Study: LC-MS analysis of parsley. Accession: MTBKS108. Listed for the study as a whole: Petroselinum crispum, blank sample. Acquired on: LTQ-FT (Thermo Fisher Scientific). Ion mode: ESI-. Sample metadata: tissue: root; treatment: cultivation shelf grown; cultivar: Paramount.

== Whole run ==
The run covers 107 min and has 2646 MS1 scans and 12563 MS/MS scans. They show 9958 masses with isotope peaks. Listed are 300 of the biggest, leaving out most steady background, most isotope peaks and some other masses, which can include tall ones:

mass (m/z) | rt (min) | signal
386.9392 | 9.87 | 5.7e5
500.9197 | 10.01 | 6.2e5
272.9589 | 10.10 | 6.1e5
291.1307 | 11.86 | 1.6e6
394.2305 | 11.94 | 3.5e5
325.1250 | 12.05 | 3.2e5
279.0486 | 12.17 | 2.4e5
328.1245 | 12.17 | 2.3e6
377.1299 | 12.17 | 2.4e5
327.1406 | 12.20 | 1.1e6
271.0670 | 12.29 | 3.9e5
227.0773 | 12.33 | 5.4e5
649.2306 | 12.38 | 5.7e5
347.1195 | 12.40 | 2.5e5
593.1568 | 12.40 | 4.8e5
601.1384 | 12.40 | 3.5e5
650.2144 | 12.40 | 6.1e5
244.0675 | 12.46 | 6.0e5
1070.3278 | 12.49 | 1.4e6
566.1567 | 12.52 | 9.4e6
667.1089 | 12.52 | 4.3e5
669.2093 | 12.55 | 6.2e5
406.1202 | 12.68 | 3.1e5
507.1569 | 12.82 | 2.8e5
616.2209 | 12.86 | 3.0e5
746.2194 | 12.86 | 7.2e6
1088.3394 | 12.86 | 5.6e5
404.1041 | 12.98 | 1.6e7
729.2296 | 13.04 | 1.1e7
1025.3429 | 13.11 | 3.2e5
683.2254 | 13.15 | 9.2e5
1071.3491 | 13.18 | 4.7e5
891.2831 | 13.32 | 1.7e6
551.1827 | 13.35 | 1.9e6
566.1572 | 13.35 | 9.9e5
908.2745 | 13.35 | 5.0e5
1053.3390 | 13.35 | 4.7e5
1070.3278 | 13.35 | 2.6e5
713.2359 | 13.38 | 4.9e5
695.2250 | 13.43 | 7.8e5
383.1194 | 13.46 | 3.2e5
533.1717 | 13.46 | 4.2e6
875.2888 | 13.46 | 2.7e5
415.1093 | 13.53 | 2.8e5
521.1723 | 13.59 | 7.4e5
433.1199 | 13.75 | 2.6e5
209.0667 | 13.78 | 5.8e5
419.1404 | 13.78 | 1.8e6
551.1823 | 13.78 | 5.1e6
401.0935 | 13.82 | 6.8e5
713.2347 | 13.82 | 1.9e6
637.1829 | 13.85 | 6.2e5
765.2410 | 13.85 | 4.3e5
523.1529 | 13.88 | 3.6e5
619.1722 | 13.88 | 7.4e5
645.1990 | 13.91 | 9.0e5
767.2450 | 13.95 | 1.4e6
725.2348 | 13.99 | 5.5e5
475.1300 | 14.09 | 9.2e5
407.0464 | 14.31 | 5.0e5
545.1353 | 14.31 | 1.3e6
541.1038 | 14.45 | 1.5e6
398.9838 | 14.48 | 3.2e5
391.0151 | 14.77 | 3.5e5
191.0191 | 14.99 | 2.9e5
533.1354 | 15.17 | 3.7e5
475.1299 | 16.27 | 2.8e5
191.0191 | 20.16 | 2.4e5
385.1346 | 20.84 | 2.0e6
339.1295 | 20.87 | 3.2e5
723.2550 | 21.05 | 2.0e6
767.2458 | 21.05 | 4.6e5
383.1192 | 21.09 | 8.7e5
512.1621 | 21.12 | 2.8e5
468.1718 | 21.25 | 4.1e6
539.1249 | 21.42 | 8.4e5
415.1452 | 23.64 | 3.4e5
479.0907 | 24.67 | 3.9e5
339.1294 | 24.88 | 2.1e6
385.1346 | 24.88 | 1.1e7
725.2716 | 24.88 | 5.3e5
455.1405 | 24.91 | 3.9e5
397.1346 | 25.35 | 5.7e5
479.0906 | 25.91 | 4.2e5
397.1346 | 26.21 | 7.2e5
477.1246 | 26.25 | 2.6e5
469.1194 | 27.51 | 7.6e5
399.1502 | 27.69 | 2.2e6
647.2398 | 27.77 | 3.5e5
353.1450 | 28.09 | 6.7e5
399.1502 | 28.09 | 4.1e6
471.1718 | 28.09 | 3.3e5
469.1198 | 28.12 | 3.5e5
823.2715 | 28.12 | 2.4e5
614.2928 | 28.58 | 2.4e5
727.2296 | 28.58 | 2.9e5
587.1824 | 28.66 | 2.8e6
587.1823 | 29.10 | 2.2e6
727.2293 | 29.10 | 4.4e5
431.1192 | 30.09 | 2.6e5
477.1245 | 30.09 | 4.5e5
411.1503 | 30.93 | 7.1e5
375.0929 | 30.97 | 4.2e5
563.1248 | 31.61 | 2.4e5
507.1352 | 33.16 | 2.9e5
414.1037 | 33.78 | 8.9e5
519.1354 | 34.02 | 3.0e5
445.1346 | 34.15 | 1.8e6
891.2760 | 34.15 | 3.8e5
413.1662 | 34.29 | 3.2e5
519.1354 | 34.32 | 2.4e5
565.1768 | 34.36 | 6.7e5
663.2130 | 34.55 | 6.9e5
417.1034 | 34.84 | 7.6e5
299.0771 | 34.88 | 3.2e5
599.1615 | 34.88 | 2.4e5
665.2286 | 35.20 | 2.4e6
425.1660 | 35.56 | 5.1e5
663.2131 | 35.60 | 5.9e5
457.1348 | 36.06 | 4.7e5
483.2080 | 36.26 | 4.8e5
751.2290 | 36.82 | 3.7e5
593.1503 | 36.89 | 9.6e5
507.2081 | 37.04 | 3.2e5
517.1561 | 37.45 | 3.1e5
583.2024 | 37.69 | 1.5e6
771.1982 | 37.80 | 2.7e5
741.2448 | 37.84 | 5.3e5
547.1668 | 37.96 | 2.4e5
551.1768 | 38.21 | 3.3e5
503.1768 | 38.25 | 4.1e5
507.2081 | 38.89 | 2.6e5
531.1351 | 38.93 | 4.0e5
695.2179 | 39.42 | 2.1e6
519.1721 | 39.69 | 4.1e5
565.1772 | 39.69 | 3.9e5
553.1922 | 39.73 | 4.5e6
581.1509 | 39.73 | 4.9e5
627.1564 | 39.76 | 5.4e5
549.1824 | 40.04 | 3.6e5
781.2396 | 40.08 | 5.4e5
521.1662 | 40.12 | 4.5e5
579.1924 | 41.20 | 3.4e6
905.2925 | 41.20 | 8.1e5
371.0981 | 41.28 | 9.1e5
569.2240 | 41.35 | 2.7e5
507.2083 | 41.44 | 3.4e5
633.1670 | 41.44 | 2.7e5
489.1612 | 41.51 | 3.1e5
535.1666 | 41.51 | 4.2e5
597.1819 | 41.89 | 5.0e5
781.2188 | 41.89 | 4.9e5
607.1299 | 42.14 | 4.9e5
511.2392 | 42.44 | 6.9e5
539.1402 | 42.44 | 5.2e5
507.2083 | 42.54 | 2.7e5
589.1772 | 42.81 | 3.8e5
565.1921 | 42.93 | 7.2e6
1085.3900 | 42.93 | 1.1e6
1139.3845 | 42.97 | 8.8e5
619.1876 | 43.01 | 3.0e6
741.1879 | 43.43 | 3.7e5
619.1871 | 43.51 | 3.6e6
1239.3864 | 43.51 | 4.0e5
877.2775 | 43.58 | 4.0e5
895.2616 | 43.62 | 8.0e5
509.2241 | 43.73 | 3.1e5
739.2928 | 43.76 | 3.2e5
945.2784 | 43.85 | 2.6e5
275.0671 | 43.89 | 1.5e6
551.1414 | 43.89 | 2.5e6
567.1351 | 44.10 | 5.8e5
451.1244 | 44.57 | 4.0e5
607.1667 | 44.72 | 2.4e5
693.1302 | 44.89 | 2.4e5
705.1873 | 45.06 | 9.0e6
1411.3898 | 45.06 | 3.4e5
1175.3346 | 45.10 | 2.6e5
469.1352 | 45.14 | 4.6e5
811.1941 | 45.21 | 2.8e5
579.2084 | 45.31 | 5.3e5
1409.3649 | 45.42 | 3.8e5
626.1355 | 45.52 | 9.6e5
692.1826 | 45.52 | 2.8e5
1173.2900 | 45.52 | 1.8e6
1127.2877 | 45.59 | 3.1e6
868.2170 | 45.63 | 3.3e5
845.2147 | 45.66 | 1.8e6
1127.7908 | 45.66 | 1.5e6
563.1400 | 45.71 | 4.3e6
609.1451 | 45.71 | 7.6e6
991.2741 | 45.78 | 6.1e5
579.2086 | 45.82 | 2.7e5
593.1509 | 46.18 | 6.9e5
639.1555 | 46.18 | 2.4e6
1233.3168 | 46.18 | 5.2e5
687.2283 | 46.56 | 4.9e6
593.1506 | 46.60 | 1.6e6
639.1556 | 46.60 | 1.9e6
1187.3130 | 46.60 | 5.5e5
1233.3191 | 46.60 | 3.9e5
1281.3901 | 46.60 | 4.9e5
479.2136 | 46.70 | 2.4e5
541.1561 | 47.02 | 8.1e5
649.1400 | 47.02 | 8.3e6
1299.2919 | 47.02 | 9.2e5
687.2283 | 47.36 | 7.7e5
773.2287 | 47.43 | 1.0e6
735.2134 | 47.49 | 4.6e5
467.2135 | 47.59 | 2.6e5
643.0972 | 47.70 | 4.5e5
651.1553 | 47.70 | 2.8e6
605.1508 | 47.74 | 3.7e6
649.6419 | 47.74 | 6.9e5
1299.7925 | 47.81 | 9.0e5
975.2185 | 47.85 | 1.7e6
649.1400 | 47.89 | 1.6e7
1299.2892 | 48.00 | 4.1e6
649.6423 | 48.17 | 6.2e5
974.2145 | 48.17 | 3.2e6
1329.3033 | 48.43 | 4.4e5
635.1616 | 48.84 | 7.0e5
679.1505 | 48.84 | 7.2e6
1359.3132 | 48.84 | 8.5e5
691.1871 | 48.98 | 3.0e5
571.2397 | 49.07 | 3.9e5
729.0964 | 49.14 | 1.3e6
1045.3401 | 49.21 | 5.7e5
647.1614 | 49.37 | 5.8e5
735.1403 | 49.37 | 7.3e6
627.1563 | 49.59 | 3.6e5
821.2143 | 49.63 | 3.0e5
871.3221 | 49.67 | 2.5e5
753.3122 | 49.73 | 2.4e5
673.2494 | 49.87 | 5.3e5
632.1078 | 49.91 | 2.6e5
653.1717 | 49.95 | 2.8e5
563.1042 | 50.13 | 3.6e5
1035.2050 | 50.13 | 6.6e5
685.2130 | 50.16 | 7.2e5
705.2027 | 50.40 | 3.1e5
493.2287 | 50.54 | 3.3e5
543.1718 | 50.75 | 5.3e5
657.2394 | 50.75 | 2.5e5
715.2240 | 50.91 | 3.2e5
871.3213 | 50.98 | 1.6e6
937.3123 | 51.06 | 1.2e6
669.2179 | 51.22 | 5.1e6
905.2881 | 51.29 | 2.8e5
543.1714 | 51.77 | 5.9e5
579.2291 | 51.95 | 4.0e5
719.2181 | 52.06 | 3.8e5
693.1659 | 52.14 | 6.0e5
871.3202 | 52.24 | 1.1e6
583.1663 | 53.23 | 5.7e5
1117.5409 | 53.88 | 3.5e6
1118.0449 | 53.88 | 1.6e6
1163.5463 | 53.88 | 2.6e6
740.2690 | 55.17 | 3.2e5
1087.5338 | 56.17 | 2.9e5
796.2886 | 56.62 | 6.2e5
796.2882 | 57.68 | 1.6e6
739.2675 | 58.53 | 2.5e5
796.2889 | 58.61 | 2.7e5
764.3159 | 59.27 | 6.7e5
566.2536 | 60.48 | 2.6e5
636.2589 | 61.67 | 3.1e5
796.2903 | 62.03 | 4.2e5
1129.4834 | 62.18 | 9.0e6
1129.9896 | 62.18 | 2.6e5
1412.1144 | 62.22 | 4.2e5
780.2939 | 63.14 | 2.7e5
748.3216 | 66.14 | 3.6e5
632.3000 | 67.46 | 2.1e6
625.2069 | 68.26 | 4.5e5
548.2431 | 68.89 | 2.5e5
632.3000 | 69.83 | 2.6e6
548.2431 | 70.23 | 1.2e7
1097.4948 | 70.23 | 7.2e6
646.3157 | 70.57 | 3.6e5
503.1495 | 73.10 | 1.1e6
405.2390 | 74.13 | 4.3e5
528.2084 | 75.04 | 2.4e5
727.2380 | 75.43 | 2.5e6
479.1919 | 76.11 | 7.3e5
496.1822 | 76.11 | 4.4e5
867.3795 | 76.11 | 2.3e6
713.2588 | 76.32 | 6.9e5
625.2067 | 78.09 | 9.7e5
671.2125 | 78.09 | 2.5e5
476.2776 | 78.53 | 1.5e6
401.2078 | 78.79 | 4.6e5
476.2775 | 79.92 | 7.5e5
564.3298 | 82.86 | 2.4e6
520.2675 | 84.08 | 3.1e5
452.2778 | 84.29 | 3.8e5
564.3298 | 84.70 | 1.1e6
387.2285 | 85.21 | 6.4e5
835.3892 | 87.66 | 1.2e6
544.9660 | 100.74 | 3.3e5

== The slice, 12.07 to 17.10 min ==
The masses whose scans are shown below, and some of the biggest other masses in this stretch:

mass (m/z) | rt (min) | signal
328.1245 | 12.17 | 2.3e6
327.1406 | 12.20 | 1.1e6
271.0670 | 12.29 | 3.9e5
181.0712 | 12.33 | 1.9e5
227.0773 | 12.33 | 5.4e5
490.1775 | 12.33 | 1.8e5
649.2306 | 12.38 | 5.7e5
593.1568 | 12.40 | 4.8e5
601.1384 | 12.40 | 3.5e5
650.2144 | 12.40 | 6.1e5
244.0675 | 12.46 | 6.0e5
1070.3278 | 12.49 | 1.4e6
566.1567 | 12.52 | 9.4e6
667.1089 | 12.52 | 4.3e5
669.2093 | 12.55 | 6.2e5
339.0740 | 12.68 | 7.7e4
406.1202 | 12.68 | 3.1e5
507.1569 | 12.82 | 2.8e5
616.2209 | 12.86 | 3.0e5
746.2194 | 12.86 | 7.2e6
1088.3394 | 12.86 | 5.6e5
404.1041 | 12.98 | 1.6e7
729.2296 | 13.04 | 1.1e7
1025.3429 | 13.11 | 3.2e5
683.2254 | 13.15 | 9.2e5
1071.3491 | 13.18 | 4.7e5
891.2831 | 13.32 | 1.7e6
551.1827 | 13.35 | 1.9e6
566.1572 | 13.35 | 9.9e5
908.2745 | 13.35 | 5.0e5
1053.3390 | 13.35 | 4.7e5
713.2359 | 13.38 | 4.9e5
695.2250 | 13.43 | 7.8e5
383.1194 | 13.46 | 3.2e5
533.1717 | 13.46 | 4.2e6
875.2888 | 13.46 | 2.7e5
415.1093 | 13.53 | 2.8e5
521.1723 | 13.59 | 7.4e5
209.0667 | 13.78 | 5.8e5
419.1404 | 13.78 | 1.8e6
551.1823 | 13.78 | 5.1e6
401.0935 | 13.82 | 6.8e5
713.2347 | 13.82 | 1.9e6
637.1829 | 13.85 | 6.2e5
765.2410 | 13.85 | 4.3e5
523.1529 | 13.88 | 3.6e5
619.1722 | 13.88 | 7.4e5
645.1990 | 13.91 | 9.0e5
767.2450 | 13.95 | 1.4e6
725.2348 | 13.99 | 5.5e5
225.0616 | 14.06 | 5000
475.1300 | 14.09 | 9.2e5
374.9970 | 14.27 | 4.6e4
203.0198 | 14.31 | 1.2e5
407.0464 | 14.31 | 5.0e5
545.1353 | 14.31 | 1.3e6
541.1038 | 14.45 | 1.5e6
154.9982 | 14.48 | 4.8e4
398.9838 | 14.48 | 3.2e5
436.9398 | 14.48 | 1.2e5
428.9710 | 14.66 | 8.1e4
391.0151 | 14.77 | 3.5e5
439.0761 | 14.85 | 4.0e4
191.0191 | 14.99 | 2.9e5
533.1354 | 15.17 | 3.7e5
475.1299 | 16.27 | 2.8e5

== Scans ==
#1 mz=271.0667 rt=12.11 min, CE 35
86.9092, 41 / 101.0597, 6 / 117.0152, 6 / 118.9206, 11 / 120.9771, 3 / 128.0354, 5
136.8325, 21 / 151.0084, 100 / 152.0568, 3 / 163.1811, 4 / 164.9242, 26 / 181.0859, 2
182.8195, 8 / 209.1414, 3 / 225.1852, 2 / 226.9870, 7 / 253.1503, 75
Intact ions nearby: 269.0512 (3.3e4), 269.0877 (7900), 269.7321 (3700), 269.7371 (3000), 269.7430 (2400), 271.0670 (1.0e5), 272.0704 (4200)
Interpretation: Ion formula C8H15O10-; adduct and structure open. This ion alone may not settle the call. Much of the strong signal is not assigned to this ion.

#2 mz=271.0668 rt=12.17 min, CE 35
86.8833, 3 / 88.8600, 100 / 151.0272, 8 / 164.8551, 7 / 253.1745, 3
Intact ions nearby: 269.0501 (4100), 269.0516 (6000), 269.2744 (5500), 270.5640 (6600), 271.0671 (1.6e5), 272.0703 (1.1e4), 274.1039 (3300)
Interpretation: Best ion formula, uncertain: C8H15O10-. This ion alone may not settle the call. Much of the strong signal is not assigned to this ion.

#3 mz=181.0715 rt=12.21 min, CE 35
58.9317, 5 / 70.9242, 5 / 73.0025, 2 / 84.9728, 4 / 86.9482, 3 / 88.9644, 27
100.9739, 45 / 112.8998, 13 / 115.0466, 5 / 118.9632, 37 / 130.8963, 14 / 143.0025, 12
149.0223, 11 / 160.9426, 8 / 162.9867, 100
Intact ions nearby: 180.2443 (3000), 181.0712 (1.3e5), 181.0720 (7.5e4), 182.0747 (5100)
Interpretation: Best ion formula, uncertain: C6H13O6-. Much of the strong signal is not assigned to this ion.

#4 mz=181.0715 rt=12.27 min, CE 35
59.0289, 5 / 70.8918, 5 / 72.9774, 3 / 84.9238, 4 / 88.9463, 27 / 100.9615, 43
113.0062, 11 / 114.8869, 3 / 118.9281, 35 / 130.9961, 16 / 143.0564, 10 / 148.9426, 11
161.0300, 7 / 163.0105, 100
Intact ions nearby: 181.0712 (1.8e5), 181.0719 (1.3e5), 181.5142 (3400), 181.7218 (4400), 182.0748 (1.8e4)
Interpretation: Best ion formula, uncertain: C6H13O6-. This scan alone may not settle the call. Much of the strong signal is not assigned to this ion.

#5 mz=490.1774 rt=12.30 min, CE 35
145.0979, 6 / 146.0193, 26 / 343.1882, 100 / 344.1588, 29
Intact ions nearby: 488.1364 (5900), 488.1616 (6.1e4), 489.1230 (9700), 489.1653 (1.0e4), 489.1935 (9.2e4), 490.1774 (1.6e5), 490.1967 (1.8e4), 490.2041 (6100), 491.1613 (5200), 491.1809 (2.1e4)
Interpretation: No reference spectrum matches. Ranked ion formulas (unconfirmed): C25H27F3N3O2S-, score 0.51. If right, neutral C25H28F3N3O2S, [M-H]-.

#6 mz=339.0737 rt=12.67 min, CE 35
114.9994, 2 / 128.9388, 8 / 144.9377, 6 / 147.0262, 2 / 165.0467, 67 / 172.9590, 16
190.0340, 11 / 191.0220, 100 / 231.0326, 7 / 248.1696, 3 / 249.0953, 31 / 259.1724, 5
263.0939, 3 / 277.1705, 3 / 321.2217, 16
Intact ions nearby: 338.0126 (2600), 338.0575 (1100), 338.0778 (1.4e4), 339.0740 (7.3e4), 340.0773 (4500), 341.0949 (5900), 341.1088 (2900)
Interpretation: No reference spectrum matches. No confident formula.

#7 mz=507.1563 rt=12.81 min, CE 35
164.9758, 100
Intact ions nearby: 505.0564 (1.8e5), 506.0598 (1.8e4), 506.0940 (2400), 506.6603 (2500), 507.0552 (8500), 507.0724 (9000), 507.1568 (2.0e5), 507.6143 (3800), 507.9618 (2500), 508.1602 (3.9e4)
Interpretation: [M-H]- of C23H24N8O4S; a weak lead is COc1ccc(-c2nc(N3CCOCC3)c3sc(CN(C)c4ncc(C(=O)NO)cn4)cc3n2)cn1 or something close to it. Confidence 0.64.
Structure candidates for C23H24N8O4S [M-H]-, most likely first:
- 0.32 COc1ccc(-c2nc(N3CCOCC3)c3sc(CN(C)c4ncc(C(=O)NO)cn4)cc3n2)cn1
- 0.68 not listed

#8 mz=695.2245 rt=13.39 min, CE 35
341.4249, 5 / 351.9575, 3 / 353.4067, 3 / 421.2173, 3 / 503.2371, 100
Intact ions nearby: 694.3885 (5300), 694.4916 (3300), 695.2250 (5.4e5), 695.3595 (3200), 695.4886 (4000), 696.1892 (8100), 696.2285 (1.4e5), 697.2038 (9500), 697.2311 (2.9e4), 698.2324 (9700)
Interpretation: Best ion formula, uncertain: C25H43O22-. This scan alone may not settle the call.

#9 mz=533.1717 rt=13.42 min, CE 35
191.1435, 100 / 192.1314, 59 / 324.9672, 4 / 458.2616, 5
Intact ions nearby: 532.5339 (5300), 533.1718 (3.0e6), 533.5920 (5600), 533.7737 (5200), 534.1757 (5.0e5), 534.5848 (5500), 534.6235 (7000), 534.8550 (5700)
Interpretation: Best ion formula, uncertain: C19H33O17-. This scan alone may not settle the call. Confidence 0.83.
Annotated peaks:
- m/z 191.1435 C13H19O-
Structure candidates, most likely first:
- 0.03 Glycan 3-Fucosyllactose, CC1OC(OC2C(O)C(O)OC(CO)C2OC2OC(CO)C(O)C(O)C2O)C(O)C(O)C1O as [M+HCOO]-
- 0.03 OCC(O)C1OC(O)C(O)C(OC2OC(CO)C(OC3OC(CO)C(O)C(O)C3O)C(O)C2O)C1O as [M-H]-
- 0.03 OCC(O)C1OC(OCC2OC(OC3C(O)OC(CO)C(O)C3O)C(O)C(O)C2O)C(O)C(O)C1O as [M-H]-
- 0.03 OCC(O)C1OC(OCC2OC(O)C(O)C(O)C2O)C(O)C(O)C1OC1OC(CO)C(O)C(O)C1O as [M-H]-
- 0.88 not listed

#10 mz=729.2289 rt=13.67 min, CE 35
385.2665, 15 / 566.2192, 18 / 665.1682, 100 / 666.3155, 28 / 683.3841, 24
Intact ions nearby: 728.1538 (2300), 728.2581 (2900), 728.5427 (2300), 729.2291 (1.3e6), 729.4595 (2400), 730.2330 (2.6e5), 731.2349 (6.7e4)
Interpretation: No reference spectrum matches. Ranked ion formulas (unconfirmed): C38H37N2O13-, score 0.17.

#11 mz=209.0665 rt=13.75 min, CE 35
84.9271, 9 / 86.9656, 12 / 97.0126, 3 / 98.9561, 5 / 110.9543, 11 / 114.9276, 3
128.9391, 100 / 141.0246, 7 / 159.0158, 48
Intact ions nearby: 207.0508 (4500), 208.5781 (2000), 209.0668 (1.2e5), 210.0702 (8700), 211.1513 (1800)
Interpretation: Best ion formula, uncertain: C7H13O7-. Much of the strong signal is not assigned to this ion.

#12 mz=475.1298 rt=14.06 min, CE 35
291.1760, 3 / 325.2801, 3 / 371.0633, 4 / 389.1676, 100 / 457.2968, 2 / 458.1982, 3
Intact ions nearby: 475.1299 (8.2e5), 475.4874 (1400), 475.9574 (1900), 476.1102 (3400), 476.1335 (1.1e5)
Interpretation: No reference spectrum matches. Ranked ion formulas (unconfirmed): C27H21F2N2O2S-, score 0.48; C24H22F3N2O3S-, score 0.38.

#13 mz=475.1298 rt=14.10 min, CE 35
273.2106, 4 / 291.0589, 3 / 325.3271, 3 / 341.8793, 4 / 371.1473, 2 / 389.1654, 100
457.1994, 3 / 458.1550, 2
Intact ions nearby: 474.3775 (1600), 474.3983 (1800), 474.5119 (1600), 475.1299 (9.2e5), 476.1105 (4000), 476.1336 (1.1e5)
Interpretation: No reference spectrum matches. Ranked ion formulas (unconfirmed): C24H22F3N2O3S-, score 0.29.

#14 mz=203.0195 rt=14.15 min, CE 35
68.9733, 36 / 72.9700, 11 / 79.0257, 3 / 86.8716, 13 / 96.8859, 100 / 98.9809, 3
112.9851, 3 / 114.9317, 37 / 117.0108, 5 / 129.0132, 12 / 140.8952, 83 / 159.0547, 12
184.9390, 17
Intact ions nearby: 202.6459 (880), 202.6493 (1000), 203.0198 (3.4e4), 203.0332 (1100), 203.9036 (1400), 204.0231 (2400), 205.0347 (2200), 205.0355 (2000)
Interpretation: Likely inorganic or metal-containing ion. Confidence 0.65.

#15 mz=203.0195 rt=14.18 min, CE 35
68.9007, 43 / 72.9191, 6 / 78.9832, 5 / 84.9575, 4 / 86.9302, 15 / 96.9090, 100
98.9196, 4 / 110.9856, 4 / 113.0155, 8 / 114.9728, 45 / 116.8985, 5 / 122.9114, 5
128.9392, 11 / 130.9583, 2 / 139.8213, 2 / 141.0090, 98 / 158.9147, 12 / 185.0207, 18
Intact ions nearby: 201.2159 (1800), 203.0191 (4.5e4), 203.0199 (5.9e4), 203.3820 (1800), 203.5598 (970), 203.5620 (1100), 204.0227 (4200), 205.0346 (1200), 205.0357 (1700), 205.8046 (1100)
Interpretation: Likely inorganic or metal-containing ion. Confidence 0.65.

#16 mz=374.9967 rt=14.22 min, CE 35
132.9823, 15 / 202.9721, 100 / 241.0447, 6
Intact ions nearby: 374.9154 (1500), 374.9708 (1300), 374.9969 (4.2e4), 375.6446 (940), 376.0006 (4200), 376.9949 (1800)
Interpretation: Likely inorganic or metal-containing ion. Confidence 0.65.

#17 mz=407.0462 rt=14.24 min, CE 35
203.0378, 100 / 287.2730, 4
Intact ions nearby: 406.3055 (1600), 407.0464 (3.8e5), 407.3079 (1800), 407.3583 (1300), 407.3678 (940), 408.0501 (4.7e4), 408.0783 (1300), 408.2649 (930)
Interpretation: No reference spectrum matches. Ranked ion formulas (unconfirmed): C15H19O9S2-, score 0.08.

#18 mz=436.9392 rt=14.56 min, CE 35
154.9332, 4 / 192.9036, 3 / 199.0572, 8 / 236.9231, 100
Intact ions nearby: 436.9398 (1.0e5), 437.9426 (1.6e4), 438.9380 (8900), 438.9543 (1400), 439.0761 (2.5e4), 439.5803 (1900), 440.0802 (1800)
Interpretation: Likely inorganic or metal-containing ion. Confidence 0.65.

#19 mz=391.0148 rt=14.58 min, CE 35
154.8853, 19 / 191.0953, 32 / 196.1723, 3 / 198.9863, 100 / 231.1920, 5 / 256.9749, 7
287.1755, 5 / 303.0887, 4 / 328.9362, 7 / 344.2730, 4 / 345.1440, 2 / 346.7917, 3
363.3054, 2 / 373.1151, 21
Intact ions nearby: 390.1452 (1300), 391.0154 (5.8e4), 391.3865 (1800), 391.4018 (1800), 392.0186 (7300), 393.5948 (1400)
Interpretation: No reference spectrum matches. Ranked ion formulas (unconfirmed): C14H20BrN2O2S2-, score 0.12.

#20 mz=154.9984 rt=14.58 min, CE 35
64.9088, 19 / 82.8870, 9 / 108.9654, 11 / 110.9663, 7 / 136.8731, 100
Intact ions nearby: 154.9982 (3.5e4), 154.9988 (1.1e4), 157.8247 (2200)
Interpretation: Best ion formula, uncertain: C6H3O5-. Much of the strong signal is not assigned to this ion.

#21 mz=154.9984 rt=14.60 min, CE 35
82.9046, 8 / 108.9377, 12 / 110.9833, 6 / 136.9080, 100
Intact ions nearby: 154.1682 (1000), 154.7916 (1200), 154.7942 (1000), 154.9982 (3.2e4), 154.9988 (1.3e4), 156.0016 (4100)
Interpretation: Best ion formula, uncertain: C6H3O5-. Much of the strong signal is not assigned to this ion.

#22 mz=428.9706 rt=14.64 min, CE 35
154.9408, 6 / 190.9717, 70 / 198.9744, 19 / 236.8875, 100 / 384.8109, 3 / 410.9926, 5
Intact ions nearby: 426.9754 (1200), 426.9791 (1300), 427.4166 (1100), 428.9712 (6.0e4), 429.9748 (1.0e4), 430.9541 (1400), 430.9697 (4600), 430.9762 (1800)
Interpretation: Best ion formula, uncertain: C14H9N2O10S2-. Much of the strong signal is not assigned to this ion.

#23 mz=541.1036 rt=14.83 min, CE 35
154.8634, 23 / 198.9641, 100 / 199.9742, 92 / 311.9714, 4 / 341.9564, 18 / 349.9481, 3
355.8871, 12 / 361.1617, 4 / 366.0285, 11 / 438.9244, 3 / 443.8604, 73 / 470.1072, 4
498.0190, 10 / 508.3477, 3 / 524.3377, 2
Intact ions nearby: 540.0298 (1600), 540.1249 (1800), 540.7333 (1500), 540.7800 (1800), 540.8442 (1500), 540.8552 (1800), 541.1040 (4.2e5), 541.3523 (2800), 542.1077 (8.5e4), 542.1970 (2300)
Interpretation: Likely inorganic or metal-containing ion. Confidence 0.65.

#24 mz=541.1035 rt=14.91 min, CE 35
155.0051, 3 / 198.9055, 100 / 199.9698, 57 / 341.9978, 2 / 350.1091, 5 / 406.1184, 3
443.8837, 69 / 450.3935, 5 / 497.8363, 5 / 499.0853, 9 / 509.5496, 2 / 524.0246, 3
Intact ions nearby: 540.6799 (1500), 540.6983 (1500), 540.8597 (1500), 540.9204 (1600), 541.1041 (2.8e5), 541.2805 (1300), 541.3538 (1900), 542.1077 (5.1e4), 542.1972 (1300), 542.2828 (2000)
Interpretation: Likely inorganic or metal-containing ion. Confidence 0.65.

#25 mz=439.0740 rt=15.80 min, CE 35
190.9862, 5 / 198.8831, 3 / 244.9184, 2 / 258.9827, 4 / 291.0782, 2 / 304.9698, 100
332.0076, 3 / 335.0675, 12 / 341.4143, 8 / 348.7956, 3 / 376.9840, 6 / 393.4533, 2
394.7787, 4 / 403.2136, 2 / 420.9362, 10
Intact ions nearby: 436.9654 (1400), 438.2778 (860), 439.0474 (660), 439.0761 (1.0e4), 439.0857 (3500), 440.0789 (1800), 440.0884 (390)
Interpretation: Likely inorganic or metal-containing ion. Confidence 0.65.

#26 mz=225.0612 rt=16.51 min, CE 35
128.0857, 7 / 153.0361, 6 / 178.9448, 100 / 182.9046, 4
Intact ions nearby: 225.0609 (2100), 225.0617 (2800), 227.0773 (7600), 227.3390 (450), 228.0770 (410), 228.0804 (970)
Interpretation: Best ion formula, uncertain: C7H13O8-. This scan alone may not settle the call. Much of the strong signal is not assigned to this ion.

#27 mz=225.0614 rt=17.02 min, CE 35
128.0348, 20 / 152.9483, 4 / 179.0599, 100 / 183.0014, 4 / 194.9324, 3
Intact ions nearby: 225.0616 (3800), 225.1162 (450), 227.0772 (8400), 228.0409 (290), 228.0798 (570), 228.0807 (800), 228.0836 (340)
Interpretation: Best ion formula, uncertain: C7H13O8-.

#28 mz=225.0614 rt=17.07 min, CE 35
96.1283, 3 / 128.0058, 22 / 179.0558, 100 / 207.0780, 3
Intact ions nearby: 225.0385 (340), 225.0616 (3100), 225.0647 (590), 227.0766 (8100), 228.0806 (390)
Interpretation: Ion formula C7H13O8-; adduct and structure open. Confidence 0.99.
Annotated peaks:
- m/z 179.0558 C6H11O6- (CH2O2 lost)

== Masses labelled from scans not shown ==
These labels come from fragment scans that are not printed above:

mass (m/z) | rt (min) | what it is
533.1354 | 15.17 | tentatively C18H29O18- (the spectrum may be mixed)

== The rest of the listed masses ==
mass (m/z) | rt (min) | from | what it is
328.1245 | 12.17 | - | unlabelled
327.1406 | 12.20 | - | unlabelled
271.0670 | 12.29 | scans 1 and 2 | probably C8H15O10- (the spectrum may be mixed)
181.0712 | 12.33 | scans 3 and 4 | tentatively C6H13O6- (the spectrum may be mixed)
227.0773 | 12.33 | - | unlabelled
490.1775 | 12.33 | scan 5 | unlabelled
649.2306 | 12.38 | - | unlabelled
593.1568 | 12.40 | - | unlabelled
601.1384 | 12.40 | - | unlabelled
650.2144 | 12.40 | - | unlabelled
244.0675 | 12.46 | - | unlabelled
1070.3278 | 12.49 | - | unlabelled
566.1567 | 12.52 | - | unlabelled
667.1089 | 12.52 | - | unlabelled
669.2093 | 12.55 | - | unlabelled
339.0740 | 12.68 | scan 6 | unlabelled
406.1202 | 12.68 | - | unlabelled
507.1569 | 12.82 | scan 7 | tentatively COc1ccc(-c2nc(N3CCOCC3)c3sc(CN(C)c4ncc(C(=O)NO)cn4)cc3n2)cn1 or an isomer, C23H24N8O4S [M-H]-
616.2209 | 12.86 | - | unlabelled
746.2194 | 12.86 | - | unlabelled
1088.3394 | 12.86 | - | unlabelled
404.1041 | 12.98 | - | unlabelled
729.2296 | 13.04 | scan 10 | unlabelled
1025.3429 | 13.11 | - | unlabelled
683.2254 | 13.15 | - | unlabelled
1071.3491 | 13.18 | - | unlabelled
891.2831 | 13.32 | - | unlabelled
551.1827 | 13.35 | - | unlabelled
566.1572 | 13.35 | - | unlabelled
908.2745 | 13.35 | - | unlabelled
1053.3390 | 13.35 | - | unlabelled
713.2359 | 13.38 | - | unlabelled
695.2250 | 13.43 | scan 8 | tentatively C25H43O22-
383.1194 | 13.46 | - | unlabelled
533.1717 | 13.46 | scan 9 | tentatively C19H33O17-
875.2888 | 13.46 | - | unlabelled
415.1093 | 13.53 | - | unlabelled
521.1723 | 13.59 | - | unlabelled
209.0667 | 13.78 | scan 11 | tentatively C7H13O7- (the spectrum may be mixed)
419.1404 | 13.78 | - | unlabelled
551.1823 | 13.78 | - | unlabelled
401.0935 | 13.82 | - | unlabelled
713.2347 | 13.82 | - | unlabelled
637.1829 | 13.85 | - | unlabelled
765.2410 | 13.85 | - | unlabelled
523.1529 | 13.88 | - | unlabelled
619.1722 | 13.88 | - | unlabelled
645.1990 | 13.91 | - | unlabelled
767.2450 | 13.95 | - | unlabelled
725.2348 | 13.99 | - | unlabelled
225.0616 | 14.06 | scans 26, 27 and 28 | tentatively C7H13O8- (the spectrum may be mixed)
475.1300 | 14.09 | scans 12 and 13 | unlabelled
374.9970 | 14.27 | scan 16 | probably an inorganic or metal-containing ion
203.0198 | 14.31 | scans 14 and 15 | probably an inorganic or metal-containing ion
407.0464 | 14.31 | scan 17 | unlabelled
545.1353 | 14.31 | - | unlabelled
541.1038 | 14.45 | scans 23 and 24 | probably an inorganic or metal-containing ion
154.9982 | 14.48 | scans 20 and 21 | tentatively C6H3O5- (the spectrum may be mixed)
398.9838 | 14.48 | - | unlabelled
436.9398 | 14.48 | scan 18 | probably an inorganic or metal-containing ion
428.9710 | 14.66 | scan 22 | tentatively C14H9N2O10S2- (the spectrum may be mixed)
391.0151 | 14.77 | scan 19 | unlabelled
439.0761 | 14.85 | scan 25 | probably an inorganic or metal-containing ion
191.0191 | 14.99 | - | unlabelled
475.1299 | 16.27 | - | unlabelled